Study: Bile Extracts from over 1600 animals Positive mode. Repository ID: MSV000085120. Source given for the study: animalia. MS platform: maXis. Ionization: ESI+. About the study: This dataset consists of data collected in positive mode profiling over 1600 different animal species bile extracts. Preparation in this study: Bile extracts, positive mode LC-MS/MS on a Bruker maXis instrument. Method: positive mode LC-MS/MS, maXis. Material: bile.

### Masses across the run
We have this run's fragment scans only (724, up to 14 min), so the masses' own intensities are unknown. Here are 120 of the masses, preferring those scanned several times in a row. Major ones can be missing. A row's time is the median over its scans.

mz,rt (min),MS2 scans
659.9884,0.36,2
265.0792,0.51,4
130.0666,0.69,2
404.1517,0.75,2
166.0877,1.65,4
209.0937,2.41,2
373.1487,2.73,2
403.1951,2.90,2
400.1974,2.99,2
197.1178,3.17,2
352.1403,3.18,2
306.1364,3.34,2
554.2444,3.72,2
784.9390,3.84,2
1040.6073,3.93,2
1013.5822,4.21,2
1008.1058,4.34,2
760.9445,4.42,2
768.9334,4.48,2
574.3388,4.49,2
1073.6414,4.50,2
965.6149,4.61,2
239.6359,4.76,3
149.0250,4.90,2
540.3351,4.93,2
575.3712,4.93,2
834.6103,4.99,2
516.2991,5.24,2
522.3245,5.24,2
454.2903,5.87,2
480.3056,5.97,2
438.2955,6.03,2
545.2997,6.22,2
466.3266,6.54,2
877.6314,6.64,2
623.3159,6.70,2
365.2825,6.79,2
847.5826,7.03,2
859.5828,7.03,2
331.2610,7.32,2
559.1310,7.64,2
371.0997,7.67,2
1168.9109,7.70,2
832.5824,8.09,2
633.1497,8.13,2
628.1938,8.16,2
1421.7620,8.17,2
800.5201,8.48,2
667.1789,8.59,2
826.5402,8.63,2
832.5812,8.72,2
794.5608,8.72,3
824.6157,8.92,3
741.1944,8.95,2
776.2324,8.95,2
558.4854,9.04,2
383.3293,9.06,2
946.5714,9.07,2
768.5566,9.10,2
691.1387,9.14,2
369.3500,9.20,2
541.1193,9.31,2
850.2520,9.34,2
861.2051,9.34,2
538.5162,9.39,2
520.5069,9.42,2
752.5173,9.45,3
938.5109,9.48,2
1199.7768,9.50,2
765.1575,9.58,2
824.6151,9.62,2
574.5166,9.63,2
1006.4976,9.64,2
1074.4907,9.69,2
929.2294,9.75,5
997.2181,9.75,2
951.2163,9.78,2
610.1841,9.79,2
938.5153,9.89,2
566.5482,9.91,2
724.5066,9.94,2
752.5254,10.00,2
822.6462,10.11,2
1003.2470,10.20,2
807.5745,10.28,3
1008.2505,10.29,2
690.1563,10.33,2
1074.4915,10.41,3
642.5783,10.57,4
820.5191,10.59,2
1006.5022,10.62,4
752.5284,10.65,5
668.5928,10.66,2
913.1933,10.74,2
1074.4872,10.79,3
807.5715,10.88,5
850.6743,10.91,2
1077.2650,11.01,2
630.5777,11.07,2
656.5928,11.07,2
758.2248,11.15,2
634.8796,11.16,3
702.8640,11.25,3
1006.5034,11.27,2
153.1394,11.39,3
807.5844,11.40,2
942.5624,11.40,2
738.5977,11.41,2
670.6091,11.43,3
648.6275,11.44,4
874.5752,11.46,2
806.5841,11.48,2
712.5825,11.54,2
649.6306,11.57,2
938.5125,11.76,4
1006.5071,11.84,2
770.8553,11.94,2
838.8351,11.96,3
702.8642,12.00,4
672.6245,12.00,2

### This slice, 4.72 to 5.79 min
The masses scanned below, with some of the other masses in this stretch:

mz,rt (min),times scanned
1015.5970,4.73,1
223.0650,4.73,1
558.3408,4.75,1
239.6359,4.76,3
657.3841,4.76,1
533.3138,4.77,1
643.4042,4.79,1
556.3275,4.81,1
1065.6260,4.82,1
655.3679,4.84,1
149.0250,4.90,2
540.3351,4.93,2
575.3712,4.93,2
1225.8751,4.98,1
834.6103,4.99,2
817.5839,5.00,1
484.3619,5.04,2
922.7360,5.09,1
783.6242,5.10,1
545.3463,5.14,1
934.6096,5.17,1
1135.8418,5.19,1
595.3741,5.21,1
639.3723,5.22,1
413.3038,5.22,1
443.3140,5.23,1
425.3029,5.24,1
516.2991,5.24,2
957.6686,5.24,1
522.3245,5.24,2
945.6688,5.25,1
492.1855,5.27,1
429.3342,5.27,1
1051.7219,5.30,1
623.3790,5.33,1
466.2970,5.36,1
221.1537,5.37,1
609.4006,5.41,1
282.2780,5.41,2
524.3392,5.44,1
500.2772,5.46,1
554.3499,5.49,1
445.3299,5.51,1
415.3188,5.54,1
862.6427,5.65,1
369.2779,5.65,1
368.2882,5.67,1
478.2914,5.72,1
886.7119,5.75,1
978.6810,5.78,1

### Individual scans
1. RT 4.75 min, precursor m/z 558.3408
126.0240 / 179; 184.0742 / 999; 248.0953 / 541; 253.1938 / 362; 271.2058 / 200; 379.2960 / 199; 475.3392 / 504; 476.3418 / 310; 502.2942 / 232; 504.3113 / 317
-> Precursor loses 3 H2O to 504.3113.

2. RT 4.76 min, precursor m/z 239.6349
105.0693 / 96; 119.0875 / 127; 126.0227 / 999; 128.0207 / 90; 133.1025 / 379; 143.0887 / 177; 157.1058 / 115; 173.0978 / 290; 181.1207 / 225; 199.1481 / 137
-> Unassigned.

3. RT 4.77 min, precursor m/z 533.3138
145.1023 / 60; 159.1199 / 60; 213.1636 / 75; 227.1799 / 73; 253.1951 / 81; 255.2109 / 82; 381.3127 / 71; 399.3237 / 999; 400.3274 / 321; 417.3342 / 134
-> The ion is C27H49O8S+. Much of the strong signal is not assigned to this ion.

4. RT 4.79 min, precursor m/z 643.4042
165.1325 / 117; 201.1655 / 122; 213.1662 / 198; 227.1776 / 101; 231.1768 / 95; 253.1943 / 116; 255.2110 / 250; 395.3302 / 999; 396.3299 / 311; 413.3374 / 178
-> Unknown.

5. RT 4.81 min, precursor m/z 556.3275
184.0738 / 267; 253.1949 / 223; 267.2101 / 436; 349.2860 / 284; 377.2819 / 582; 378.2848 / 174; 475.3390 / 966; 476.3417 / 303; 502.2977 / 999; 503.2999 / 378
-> Ion C29H50NO7S+, likely [M+H]+ of C29H49NO7S; structure open. Class: Steroids and steroid derivatives.
Candidates for C29H49NO7S [M+H]+, with the chance of each: CC(=CCCC(C)C1CCC2C3C(O)CC4CC(O)CCC4(C)C3CC(O)C12C)C(=O)NCCS(=O)(=O)O (in silico): 12% | none of these: 88%
Annotated peaks: 267.2101 = C20H27+ | 253.1949 = C19H25+

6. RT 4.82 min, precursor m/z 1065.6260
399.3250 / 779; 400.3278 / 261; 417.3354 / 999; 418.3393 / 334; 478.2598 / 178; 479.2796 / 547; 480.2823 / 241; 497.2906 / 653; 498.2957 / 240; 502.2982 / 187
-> The ion is C54H97O16S2+. Class: Steroids and steroid derivatives.
Candidates for C27H48O8S [2M+H]+, with the chance of each: 5b-Cyprinol sulfate, CC(CCCC(CO)COS(=O)(=O)O)C1CCC2C3C(O)CC4CC(O)CCC4(C)C3CC(O)C12C: 24% | CC(CCCC(CO)COS(=O)(=O)O)C1CCC2C3C(O)CC4CC(O)CCC4(C)C3C(O)CC12C: 7% | CC(CCCC(C)(O)COS(=O)(=O)O)C1CCC2C3C(O)CC4CC(O)CCC4(C)C3CC(O)C12C: 3% | none of these: 66%
Annotated peaks: 417.3354 = C27H45O3+ | 399.3250 = C27H43O2+

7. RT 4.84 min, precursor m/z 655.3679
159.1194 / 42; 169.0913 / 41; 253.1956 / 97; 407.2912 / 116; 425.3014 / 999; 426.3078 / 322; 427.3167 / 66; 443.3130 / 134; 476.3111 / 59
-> Ion C34H55O12+, likely [M+H]+ of C34H54O12; structure open.

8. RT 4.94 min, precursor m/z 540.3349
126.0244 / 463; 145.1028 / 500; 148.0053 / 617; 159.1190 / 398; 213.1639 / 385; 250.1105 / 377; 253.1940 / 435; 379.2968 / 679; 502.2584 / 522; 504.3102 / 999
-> By mass alone: 145.1028 C11H13+.

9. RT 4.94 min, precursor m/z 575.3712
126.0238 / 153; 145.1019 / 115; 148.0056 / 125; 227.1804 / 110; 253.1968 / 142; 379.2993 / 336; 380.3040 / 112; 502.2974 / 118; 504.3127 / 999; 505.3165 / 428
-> Ion C29H55N2O7S+, likely [M+NH4]+ of C29H51NO7S; structure open. Class: Steroids and steroid derivatives.
Candidates for C29H51NO7S [M+NH4]+, with the chance of each: CC(CCCC(C)C1CCC2C3C(O)CC4CC(O)CCC4(C)C3CC(O)C12C)C(=O)NCCS(=O)(=O)O: 47% | none of these: 53%
Annotated peaks: 502.2974 = C26H46O7S+• | 253.1968 = C19H25+ | 227.1804 = C17H23+ | 148.0056 = C4H6NO3S+ | 145.1019 = C11H13+ | 126.0238 = C5H6N2S+•

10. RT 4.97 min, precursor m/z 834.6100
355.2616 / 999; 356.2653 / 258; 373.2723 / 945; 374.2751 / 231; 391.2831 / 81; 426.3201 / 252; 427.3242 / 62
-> The ion is C48H84NO10+. Class: Steroids and steroid derivatives.
Annotated peaks: 391.2831 = C24H39O4+ | 373.2723 = C24H37O3+ | 355.2616 = C24H35O2+

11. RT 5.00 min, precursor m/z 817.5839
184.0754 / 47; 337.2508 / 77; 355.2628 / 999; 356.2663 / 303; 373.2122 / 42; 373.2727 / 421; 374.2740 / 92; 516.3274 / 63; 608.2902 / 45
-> The ion is C48H81O10+. Class: Steroids and steroid derivatives.
Annotated peaks: 373.2727 = C24H37O3+ | 355.2628 = C24H35O2+

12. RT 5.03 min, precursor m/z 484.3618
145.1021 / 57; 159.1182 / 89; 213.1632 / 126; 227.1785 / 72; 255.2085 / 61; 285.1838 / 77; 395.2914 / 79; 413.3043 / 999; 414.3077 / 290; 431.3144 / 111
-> Ion C27H50NO6+, likely [M+NH4]+ of C27H46O6; structure open. Class: Steroids and steroid derivatives.
Candidates for C27H46O6 [M+NH4]+, with the chance of each: CC(CCC(O)C(C)C(=O)O)C1CCC2C3C(O)CC4CC(O)CCC4(C)C3CC(O)C12C: 13% | CC(CCCC(C)(O)C(=O)O)C1CCC2C3C(O)CC4CC(O)CCC4(C)C3CC(O)C12C: 11% | CC(CCC(O)C(C)C(=O)O)C1C(O)CC2C3C(O)CC4CC(O)CCC4(C)C3CCC21C: 3% | none of these: 73%
Annotated peaks: 431.3144 = C27H43O4+ | 413.3043 = C27H41O3+ | 227.1785 = C17H23+ | 213.1632 = C16H21+ | 159.1182 = C12H15+ | 145.1021 = C11H13+

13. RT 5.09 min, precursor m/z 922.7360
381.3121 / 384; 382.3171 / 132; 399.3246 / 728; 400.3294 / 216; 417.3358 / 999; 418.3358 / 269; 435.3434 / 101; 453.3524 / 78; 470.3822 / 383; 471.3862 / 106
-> Likely 5beta-cholestane-3alpha,7alpha,12alpha,24,26-pentol, CC(CO)C(O)CCC(C)C1CCC2C3C(O)CC4CC(O)CCC4(C)C3CC(O)C12C or a close isomer (C27H48O5, [2M+NH4]+). Class: Steroids and steroid derivatives. Another ion of the same compound would help confirm this.
Annotated peaks: 453.3524 = C34H45+ | 418.3358 = C26H44NO3+ | 417.3358 = C27H45O3+ | 399.3246 = C27H43O2+

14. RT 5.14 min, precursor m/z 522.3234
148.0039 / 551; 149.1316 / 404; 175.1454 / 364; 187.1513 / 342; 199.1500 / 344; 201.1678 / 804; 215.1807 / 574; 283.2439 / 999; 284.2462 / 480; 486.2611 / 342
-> Tentative composition C29H48NO5S+.
Annotated peaks: 283.2439 = C21H31+ | 215.1807 = C16H23+ | 201.1678 = C12H25S+ | 199.1500 = C15H19+ | 187.1513 = C11H23S+

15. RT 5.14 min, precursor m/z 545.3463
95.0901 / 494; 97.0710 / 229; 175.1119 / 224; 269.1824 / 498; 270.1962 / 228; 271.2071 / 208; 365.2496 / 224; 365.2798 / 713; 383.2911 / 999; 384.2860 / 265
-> The ion is C32H49O7+. Much of the strong signal is not assigned to this ion.

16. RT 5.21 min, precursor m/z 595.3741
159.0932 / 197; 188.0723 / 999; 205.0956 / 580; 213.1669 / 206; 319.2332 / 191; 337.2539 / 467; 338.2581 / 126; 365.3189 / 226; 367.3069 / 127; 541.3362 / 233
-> C35H50N2O6, [M+H]+: Trp-CA or an isomer (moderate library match). CC(CCC(=O)NC(Cc1c[nH]c2ccccc12)C(=O)O)C1CCC2C3C(O)CC4CC(O)CCC4(C)C3CC(O)C12C The spectrum does not separate it from Trp-bMCA (CC(CCC(=O)NC(Cc1c[nH]c2ccccc12)C(=O)O)C1CCC2C3C(O)C(O)C4CC(O)CCC4(C)C3CCC12C).
Annotated peaks: 337.2539 = C24H33O+ | 188.0723 = C11H10NO2+ | 159.0932 = C10H11N2+

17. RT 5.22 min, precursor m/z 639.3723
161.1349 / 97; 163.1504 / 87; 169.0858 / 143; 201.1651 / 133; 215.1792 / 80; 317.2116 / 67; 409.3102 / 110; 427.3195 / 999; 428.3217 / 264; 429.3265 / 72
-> The ion is C34H55O11+. Class: Steroids and steroid derivatives.
Annotated peaks: 427.3195 = C28H43O3+ | 409.3102 = C28H41O2+ | 317.2116 = C20H29O3+ | 215.1792 = C16H23+ | 201.1651 = C15H21+ | 169.0858 = C9H13O3+

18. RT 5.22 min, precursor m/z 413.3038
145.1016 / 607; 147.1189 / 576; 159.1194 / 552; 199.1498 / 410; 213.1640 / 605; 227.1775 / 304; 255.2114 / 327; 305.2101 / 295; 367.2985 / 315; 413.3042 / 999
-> The ion is C27H41O3+. A better scan would help confirm this.

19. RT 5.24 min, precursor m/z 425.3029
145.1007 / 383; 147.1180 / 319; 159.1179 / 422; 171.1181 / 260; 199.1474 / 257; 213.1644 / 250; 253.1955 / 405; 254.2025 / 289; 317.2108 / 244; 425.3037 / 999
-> Tentative composition C28H41O3+.
Annotated peaks: 425.3037 = C28H41O3+ precursor | 317.2108 = C20H29O3+ | 254.2025 = C19H26+• | 253.1955 = C19H25+ | 213.1644 = C16H21+ | 199.1474 = C15H19+ | 171.1181 = C13H15+ | 159.1179 = C12H15+ | 147.1180 = C11H15+ | 145.1007 = C11H13+

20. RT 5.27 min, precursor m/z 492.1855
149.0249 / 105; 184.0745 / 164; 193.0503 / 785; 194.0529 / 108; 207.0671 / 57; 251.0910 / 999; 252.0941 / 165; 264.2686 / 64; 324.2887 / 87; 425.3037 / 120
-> Ion C24H30NO10+, likely [M+NH4]+ of C24H26O10; structure open.
Annotated peaks: 251.0910 = C13H15O5+ | 207.0671 = C11H11O4+ | 193.0503 = C10H9O4+ | 149.0249 = C8H5O3+

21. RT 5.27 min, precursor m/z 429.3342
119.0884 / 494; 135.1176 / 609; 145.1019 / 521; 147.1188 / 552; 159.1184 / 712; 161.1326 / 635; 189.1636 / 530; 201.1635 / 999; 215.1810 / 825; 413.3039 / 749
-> Tentative composition C28H45O3+. Class: Steroids and steroid derivatives.
Annotated peaks: 413.3039 = C27H41O3+ | 215.1810 = C16H23+ | 201.1635 = C15H21+ | 189.1636 = C14H21+ | 161.1326 = C12H17+ | 159.1184 = C12H15+ | 145.1019 = C11H13+ | 135.1176 = C10H15+

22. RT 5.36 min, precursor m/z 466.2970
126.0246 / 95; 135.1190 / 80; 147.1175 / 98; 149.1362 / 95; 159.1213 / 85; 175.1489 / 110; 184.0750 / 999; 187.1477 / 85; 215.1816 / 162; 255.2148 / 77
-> By mass alone: 147.1175 C11H15+.

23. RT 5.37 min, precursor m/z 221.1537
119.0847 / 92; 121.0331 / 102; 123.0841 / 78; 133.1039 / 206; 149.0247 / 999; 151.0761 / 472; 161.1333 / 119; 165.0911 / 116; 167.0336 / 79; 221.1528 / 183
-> Tentative composition C14H21O2+. Much of the strong signal is not assigned to this ion.

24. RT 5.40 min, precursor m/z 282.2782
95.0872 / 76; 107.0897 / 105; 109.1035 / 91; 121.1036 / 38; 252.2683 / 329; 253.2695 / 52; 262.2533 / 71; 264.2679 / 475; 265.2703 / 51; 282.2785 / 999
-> Ion C18H36NO+, likely [M+H]+ of C18H35NO; structure open. A better scan would help confirm this.
Annotated peaks: 282.2785 = C18H36NO+ precursor | 264.2679 = C18H34N+ | 252.2683 = C17H34N+

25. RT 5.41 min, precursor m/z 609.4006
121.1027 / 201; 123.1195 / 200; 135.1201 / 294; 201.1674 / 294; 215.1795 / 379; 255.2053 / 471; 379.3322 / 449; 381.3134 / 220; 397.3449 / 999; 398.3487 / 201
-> Tentative composition C34H57O9+.

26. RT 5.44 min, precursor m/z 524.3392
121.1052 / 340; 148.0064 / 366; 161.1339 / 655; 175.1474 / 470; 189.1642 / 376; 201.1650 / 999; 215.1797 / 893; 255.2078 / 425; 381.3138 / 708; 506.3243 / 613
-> Tentatively 3alpha,7alpha-dihydroxy-5beta-cholestan-26-oyl taurine, CC(CCCC(C)C1CCC2C3C(O)CC4CC(O)CCC4(C)C3CCC12C)C(=O)NCCS(=O)(=O)O or a related isomer (C29H51NO6S, [M+H-H2O]+). Class: Steroids and steroid derivatives.
Candidates for C29H51NO6S [M+H-H2O]+, with the chance of each: 3alpha,7alpha-dihydroxy-5beta-cholestan-26-oyl taurine, CC(CCCC(C)C1CCC2C3C(O)CC4CC(O)CCC4(C)C3CCC12C)C(=O)NCCS(=O)(=O)O: 41% | none of these: 59%
Annotated peaks: 381.3138 = C27H41O+ | 215.1797 = C16H23+ | 201.1650 = C15H21+ | 189.1642 = C14H21+ | 175.1474 = C13H19+ | 161.1339 = C12H17+ | 148.0064 = C4H6NO3S+

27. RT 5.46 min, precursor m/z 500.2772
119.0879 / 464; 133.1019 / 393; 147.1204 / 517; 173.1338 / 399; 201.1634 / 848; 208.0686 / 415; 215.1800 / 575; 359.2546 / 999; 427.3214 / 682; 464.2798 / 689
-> Tentative composition C25H43NO7P+.

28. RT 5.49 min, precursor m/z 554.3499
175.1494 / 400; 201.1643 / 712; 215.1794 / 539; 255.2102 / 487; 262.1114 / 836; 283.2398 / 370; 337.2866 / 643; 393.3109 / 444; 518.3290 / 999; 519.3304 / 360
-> The ion is C30H52NO6S+. Class: Steroids and steroid derivatives.
Annotated peaks: 518.3290 = C30H48NO4S+ | 262.1114 = C11H20NO4S+ | 255.2102 = C19H27+ | 215.1794 = C16H23+ | 201.1643 = C15H21+ | 175.1494 = C13H19+

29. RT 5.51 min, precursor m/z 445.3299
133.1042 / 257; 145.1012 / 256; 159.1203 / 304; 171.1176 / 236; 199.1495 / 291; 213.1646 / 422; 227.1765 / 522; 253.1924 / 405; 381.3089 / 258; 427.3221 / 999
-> The ion is C28H45O4+. A better scan would help confirm this. Much of the strong signal is not assigned to this ion.

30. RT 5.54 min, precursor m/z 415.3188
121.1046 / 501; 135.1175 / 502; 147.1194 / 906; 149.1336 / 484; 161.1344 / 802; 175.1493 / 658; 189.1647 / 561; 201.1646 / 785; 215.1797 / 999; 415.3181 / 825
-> By mass alone: 149.1336 C11H17+, 135.1175 C10H15+.

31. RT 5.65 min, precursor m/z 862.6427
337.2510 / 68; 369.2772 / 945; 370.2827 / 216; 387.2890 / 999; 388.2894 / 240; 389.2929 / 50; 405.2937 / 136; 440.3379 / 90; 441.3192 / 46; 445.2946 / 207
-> Tentative composition C50H88NO10+. Another ion of the same compound would help confirm this.
Annotated peaks: 445.2946 = C27H41O5+ | 440.3379 = C25H46NO5+ | 387.2890 = C25H39O3+ | 369.2772 = C25H37O2+

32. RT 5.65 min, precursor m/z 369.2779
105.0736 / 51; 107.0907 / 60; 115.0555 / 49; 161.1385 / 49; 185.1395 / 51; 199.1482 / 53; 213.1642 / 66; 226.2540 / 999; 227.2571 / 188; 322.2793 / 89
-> Tentative composition C25H37O2+.

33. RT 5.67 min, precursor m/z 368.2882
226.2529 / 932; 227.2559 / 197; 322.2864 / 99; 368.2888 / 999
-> Precursor loses CH2O2 to 322.2864. Formula candidates: C20H38N3O3+ 0.48.

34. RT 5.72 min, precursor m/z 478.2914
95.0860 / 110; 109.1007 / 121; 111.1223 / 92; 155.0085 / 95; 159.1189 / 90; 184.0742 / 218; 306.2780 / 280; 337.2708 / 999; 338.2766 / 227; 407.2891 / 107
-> The ion is C23H45NO7P+.

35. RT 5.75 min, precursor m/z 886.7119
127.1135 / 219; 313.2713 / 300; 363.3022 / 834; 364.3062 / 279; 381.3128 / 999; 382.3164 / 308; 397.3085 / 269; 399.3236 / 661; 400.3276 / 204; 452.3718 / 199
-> Tentative composition C54H96NO8+. Another ion of the same compound would help confirm this.

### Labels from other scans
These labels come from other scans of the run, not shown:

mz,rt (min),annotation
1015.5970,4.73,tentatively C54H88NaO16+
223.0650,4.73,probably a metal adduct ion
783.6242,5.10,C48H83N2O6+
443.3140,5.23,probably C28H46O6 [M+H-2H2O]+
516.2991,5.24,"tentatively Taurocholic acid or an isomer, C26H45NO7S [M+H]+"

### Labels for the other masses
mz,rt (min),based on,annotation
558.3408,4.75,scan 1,unassigned
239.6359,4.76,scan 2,unassigned
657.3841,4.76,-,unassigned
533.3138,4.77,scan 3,probably C27H49O8S+ (the spectrum may be mixed)
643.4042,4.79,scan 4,unassigned
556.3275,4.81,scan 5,probably C29H49NO7S [M+H]+
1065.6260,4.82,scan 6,C54H97O16S2+
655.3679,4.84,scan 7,probably C34H54O12 [M+H]+
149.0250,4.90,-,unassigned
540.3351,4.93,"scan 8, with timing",probably [M+H-H2O]+ of the molecule that gives 575.3712 (C29H51NO7S)
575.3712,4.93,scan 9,probably C29H51NO7S [M+NH4]+
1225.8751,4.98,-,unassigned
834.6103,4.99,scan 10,C48H84NO10+
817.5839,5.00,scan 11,C48H81O10+
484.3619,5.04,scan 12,probably C27H46O6 [M+NH4]+
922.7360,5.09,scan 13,"likely 5beta-cholestane-3alpha,7alpha,12alpha,24,26-pentol or an isomer, C27H48O5 [2M+NH4]+"
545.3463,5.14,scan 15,probably C32H49O7+ (the spectrum may be mixed)
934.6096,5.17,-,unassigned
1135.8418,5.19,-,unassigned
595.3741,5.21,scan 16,"tentatively Trp-CA or an isomer, C35H50N2O6 [M+H]+"
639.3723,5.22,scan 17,C34H55O11+
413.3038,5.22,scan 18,probably C27H41O3+
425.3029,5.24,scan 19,tentatively C28H41O3+
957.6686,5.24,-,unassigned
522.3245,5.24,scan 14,tentatively C29H48NO5S+
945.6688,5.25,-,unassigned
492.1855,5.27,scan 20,probably C24H26O10 [M+NH4]+
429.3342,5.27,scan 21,tentatively C28H45O3+
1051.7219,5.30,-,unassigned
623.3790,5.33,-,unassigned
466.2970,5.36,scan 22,unassigned
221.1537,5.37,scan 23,tentatively C14H21O2+ (the spectrum may be mixed)
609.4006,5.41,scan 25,tentatively C34H57O9+
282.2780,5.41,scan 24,probably C18H35NO [M+H]+
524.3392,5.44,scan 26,"tentatively 3alpha,7alpha-dihydroxy-5beta-cholestan-26-oyl taurine or an isomer, C29H51NO6S [M+H-H2O]+"
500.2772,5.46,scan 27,tentatively C25H43NO7P+
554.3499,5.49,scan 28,C30H52NO6S+
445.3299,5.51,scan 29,probably C28H45O4+ (the spectrum may be mixed)
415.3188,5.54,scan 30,unassigned
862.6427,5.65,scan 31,tentatively C50H88NO10+
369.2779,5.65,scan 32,tentatively C25H37O2+
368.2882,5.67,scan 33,unassigned
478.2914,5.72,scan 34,probably C23H45NO7P+
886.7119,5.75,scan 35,tentatively C54H96NO8+
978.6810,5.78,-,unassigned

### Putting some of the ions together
- At 4.93 min, 2 masses probably come from one molecule, C29H51NO7S: 575.3712 [M+NH4]+ and 540.3351 [M+H-H2O]+.